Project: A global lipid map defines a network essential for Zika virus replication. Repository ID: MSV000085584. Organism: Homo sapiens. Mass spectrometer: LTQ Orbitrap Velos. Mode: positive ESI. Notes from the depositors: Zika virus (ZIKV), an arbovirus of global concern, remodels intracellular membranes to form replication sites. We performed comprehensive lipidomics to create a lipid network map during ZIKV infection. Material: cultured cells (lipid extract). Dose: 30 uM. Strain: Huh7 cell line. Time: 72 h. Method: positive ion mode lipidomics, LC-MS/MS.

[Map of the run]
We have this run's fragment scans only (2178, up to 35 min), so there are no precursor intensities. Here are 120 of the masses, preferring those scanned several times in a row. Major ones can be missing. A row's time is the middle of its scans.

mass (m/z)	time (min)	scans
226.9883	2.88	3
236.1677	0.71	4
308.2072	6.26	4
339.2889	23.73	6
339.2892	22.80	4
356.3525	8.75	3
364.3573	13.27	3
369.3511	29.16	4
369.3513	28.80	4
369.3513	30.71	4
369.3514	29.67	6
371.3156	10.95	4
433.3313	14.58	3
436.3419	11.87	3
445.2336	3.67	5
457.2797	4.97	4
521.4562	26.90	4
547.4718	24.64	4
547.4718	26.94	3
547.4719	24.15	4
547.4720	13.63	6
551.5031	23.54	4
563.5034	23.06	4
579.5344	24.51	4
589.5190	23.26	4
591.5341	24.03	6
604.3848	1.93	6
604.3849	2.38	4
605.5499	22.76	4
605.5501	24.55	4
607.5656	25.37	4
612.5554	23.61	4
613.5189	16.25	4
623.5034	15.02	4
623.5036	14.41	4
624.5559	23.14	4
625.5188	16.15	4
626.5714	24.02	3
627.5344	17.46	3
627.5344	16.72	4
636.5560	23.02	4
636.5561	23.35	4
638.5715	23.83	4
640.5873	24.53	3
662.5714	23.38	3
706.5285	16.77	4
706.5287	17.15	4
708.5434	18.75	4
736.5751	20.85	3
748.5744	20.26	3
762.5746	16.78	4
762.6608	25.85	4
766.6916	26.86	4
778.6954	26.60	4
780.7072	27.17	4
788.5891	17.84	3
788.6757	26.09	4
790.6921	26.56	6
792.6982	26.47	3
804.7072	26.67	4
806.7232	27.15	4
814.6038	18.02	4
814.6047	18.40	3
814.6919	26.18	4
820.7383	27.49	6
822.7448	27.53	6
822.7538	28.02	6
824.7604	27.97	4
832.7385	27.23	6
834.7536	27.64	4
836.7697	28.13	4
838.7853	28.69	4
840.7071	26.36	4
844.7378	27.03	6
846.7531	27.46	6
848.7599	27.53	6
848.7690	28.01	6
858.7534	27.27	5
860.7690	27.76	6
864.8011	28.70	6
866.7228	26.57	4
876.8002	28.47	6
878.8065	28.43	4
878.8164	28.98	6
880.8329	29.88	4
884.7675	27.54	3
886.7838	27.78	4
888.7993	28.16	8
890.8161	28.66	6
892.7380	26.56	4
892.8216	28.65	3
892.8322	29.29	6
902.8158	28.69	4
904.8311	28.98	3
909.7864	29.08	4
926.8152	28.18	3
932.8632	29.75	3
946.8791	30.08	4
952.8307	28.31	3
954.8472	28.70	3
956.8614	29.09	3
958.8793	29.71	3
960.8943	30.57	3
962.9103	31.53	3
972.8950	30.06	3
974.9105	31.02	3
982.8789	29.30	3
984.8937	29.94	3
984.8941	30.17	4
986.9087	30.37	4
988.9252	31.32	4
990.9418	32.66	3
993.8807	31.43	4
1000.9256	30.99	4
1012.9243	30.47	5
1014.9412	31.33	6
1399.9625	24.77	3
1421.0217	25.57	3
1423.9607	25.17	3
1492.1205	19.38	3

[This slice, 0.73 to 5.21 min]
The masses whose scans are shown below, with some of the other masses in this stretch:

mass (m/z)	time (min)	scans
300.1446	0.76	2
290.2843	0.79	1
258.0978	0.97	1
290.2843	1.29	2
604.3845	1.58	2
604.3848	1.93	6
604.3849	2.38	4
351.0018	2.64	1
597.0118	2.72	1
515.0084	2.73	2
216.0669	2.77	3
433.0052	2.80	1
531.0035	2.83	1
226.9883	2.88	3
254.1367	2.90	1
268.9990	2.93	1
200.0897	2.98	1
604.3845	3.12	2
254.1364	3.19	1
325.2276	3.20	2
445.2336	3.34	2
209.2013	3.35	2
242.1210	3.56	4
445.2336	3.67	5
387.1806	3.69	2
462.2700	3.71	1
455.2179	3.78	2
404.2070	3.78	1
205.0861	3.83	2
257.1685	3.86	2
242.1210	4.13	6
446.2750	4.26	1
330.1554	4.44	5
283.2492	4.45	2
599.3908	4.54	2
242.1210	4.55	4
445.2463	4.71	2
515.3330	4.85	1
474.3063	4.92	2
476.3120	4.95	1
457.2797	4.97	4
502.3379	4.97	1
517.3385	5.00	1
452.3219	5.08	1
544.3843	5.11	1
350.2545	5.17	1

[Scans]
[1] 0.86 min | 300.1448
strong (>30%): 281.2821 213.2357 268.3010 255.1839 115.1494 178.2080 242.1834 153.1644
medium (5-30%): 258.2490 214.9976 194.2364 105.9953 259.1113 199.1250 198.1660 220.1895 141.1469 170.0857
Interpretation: No formula scored well. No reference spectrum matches.

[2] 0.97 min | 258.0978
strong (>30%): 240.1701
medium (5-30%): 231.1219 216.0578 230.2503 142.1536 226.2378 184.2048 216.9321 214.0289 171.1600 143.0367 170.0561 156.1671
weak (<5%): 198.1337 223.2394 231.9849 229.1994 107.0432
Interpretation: No formula scored well. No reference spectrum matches.

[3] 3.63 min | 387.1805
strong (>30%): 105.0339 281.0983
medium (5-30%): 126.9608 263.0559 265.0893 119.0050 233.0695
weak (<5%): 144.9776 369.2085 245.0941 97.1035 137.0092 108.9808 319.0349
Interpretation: Ion formula probably C22H27O6+. Likely class: Benzene and substituted derivatives.
Candidates for C22H26O6 [M+H]+, with the chance of each:
  CC(C)(CCC(C)(C)OOC(=O)c1ccccc1)OOC(=O)c1ccccc1: 0.39
  something else: 0.61
Annotated peaks:
  105.0339 = C7H5O+
  144.9776 = C4HO6+
  263.0559 = C13H11O6+

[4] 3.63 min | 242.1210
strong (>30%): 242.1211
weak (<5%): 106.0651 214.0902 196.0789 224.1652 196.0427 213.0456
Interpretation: C12H20NO2S+; most likely C12H19NO2S as [M+H]+. No structure assigned. Likely class: Benzene and substituted derivatives. A better scan would help confirm this.
Annotated peaks:
  106.0651 = C7H8N+
  196.0789 = C10H14NOS+ (loss of C2H6O)
  214.0902 = C10H16NO2S+ (loss of C2H4)
  242.1211 = C12H20NO2S+ (precursor)

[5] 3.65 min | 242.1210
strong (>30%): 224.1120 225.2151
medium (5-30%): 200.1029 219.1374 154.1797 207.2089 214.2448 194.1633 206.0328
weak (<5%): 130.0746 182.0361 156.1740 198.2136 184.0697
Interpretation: Ion formula probably C12H20NO2S+. A better scan would help confirm this. Much of the strong signal is not assigned to this ion.

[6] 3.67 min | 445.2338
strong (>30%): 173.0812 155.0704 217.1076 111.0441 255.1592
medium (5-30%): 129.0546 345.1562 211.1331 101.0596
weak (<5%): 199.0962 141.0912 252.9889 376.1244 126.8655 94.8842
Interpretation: Fragments with one fitting formula: 173.0812 C8H13O4+, 155.0704 C8H11O3+, 129.0546 C6H9O3+, 111.0441 C6H7O2+, 101.0596 C5H9O2+. Ranked ion formulas (unconfirmed): C24H33N2O6+ 0.30. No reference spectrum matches.

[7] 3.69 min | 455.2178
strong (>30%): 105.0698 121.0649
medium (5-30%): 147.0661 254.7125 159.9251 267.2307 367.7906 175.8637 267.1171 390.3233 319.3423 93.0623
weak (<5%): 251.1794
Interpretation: Fragments with one fitting formula: 121.0649 C8H9O+, 105.0698 C8H9+. No formula scored well. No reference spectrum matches.

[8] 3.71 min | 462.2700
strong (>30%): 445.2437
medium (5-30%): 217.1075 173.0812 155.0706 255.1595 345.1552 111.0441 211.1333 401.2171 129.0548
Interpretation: C22H40NO9+; most likely C22H36O9 as [M+NH4]+. No structure assigned.
Annotated peaks:
  111.0441 = C6H7O2+
  129.0548 = C6H9O3+
  155.0706 = C8H11O3+
  173.0812 = C8H13O4+
  211.1333 = C12H19O3+
  217.1075 = C10H17O5+
  255.1595 = C14H23O4+
  345.1552 = C16H25O8+
  401.2171 = C20H33O8+ (loss of C2H7NO)
  445.2437 = C22H37O9+ (loss of NH3)

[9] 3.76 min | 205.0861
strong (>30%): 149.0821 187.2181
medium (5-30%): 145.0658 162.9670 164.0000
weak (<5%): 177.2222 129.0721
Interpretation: Ion formula probably C12H13O3+. A better scan would help confirm this. Much of the strong signal is not assigned to this ion.

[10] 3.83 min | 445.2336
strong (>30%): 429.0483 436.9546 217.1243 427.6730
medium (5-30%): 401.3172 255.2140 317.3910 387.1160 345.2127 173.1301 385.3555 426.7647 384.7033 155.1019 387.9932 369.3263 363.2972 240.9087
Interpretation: Likely siloxane background ion. A better scan would help confirm this.

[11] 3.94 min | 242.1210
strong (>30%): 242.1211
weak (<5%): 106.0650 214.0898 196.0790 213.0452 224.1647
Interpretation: C12H20NO2S+; most likely C12H19NO2S as [M+H]+. No structure assigned.
Annotated peaks:
  106.0650 = C7H8N+
  196.0790 = C10H14NOS+ (loss of C2H6O)
  214.0898 = C10H16NO2S+ (loss of C2H4)
  242.1211 = C12H20NO2S+ (precursor)

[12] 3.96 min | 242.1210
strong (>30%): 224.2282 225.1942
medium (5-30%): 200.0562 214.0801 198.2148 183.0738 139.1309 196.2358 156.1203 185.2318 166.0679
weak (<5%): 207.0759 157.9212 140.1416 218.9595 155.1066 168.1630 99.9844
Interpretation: Ion formula probably C12H20NO2S+. A better scan would help confirm this. Much of the strong signal is not assigned to this ion.

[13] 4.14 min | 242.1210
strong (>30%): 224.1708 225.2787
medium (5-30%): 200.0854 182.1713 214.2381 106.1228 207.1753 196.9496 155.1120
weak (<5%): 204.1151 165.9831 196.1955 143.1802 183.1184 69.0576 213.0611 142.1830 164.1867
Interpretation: Ion formula probably C12H20NO2S+. A better scan would help confirm this. Much of the strong signal is not assigned to this ion.

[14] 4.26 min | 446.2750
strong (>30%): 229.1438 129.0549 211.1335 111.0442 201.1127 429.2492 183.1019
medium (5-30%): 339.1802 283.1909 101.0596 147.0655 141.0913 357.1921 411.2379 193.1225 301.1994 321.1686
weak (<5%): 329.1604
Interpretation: C22H40NO8+; most likely C22H36O8 as [M+NH4]+. No structure assigned.
Candidates for C22H36O8 [M+NH4]+, with the chance of each:
  O=C1CCCCC(=O)OCCCCOC(=O)CCCCC(=O)OCCCCCCO1 (in silico): 0.09
  CC1(C)COC(=O)CCCCC(=O)OCC(C)(C)COC(=O)CCCCC(=O)OC1: 0.04
  O=C1CCCCCCC(=O)OCCCCOC(=O)CCCCC(=O)OCCCCO1 (in silico): 0.03
  something else: 0.84
Annotated peaks:
  101.0596 = C5H9O2+
  111.0442 = C6H7O2+
  129.0549 = C6H9O3+
  141.0913 = C8H13O2+
  147.0655 = C6H11O4+
  183.1019 = C10H15O3+
  193.1225 = C12H17O2+
  201.1127 = C10H17O4+
  211.1335 = C12H19O3+
  229.1438 = C12H21O4+
  283.1909 = C16H27O4+
  329.1604 = C16H25O7+
  357.1921 = C18H29O7+ (loss of C4H11NO)
  411.2379 = C22H35O7+ (loss of H2O + NH3)
  429.2492 = C22H37O8+ (loss of NH3)

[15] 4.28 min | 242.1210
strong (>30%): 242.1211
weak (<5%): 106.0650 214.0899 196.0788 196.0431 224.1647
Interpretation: C12H20NO2S+; most likely C12H19NO2S as [M+H]+. No structure assigned.
Annotated peaks:
  106.0650 = C7H8N+
  196.0788 = C10H14NOS+ (loss of C2H6O)
  214.0899 = C10H16NO2S+ (loss of C2H4)
  242.1211 = C12H20NO2S+ (precursor)

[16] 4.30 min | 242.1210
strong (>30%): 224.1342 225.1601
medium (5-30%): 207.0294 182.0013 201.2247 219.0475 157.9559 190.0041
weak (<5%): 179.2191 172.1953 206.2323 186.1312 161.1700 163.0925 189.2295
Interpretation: Ion formula probably C12H20NO2S+. A better scan would help confirm this. Much of the strong signal is not assigned to this ion.

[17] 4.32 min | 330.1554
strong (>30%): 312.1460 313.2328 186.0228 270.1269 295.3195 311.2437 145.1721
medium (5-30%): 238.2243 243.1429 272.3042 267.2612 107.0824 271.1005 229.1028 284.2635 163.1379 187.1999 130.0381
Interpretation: Neutral losses: H2O to 312.1460. No formula scored well. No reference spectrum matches.

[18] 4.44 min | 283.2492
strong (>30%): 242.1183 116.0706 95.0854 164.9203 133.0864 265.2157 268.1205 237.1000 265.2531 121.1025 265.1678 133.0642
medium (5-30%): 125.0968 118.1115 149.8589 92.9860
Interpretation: No formula scored well. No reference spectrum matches.

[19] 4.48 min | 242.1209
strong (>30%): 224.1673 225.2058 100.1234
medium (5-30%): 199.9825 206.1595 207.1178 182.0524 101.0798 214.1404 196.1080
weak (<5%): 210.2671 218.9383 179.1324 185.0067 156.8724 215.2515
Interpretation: Ion formula probably C12H20NO2S+. A better scan would help confirm this. Much of the strong signal is not assigned to this ion.

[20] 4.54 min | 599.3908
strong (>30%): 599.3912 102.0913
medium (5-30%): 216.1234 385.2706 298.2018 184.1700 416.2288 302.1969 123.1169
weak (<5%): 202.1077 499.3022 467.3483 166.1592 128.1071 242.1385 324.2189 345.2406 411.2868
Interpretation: Fragments with one fitting formula: 166.1592 C11H20N+, 128.1071 C7H14NO+, 123.1169 C9H15+, 102.0913 C5H12NO+. Ranked ion formulas (unconfirmed): C31H55N2O9+ 0.26. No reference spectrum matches.

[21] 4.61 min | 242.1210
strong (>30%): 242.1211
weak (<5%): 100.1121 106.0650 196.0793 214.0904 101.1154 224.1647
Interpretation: Ion formula probably C12H20NO2S+. A better scan would help confirm this.
Annotated peaks:
  100.1121 = C6H14N+
  106.0650 = C7H8N+
  196.0793 = C10H14NOS+ (loss of C2H6O)
  214.0904 = C10H16NO2S+ (loss of C2H4)
  242.1211 = C12H20NO2S+ (precursor)

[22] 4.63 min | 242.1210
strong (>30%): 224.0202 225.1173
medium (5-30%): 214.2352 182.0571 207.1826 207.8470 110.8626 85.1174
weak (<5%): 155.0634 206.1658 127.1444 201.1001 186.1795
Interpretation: Ion formula probably C12H20NO2S+. A better scan would help confirm this. Much of the strong signal is not assigned to this ion.

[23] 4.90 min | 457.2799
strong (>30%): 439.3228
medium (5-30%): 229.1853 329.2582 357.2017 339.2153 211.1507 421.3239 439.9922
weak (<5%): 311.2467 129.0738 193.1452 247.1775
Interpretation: Ion formula probably C24H41O8+. A better scan would help confirm this. Much of the strong signal is not assigned to this ion.

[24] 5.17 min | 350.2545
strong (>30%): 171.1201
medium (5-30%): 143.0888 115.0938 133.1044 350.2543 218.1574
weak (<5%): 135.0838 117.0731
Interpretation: Ranked ion formulas (unconfirmed): C18H40NOS2+ 0.17. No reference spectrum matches.

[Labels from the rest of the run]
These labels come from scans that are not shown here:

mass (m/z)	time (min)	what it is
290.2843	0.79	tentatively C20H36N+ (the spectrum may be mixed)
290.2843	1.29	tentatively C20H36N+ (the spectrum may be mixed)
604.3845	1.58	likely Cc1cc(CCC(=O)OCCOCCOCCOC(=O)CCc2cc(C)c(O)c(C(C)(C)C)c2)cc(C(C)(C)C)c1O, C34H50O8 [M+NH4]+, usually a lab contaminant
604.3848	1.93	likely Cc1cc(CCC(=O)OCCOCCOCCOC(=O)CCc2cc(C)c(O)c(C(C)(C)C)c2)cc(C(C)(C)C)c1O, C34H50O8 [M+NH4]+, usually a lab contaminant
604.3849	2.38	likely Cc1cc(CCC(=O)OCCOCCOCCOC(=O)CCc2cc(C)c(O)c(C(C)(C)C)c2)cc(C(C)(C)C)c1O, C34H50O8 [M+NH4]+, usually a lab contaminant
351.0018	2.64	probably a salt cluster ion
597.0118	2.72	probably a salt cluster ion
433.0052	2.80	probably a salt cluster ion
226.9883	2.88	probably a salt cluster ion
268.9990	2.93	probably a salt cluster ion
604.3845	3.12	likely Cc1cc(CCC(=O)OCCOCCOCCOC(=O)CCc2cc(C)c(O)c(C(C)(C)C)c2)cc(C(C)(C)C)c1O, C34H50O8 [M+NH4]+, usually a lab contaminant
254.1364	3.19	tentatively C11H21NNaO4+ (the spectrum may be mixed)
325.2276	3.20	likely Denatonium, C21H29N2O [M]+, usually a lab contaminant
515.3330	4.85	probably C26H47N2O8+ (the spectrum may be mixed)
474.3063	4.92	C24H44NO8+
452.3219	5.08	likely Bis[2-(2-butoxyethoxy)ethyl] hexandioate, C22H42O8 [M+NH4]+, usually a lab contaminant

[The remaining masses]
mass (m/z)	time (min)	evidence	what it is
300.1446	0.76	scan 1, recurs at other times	unlabelled (perhaps background, or a peak's tail)
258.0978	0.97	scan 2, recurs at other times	unlabelled (perhaps background, or a peak's tail)
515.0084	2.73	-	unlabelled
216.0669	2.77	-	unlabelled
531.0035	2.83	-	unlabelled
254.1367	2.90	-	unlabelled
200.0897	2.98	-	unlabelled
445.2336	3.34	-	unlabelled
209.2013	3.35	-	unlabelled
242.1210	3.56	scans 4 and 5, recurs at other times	probably C12H19NO2S [M+H]+ (perhaps background, or a peak's tail)
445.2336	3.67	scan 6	unlabelled
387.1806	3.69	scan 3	tentatively C22H27O6+
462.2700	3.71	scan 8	probably C22H36O9 [M+NH4]+
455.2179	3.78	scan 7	unlabelled
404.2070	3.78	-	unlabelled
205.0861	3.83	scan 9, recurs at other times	tentatively C12H13O3+ (the spectrum may be mixed) (perhaps background, or a peak's tail)
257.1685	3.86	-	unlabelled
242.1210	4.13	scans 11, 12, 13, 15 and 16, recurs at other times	probably C12H19NO2S [M+H]+ (perhaps background, or a peak's tail)
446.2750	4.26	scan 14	probably C22H36O8 [M+NH4]+
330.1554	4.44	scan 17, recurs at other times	unlabelled (perhaps background, or a peak's tail)
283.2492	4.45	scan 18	unlabelled
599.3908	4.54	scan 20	unlabelled
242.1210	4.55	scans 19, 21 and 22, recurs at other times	tentatively C12H20NO2S+ (the spectrum may be mixed) (perhaps background, or a peak's tail)
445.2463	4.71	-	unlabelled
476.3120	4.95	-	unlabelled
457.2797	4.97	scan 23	tentatively C24H41O8+ (the spectrum may be mixed)
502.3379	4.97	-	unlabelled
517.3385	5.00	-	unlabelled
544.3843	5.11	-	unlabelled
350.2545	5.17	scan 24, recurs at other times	unlabelled (perhaps background, or a peak's tail)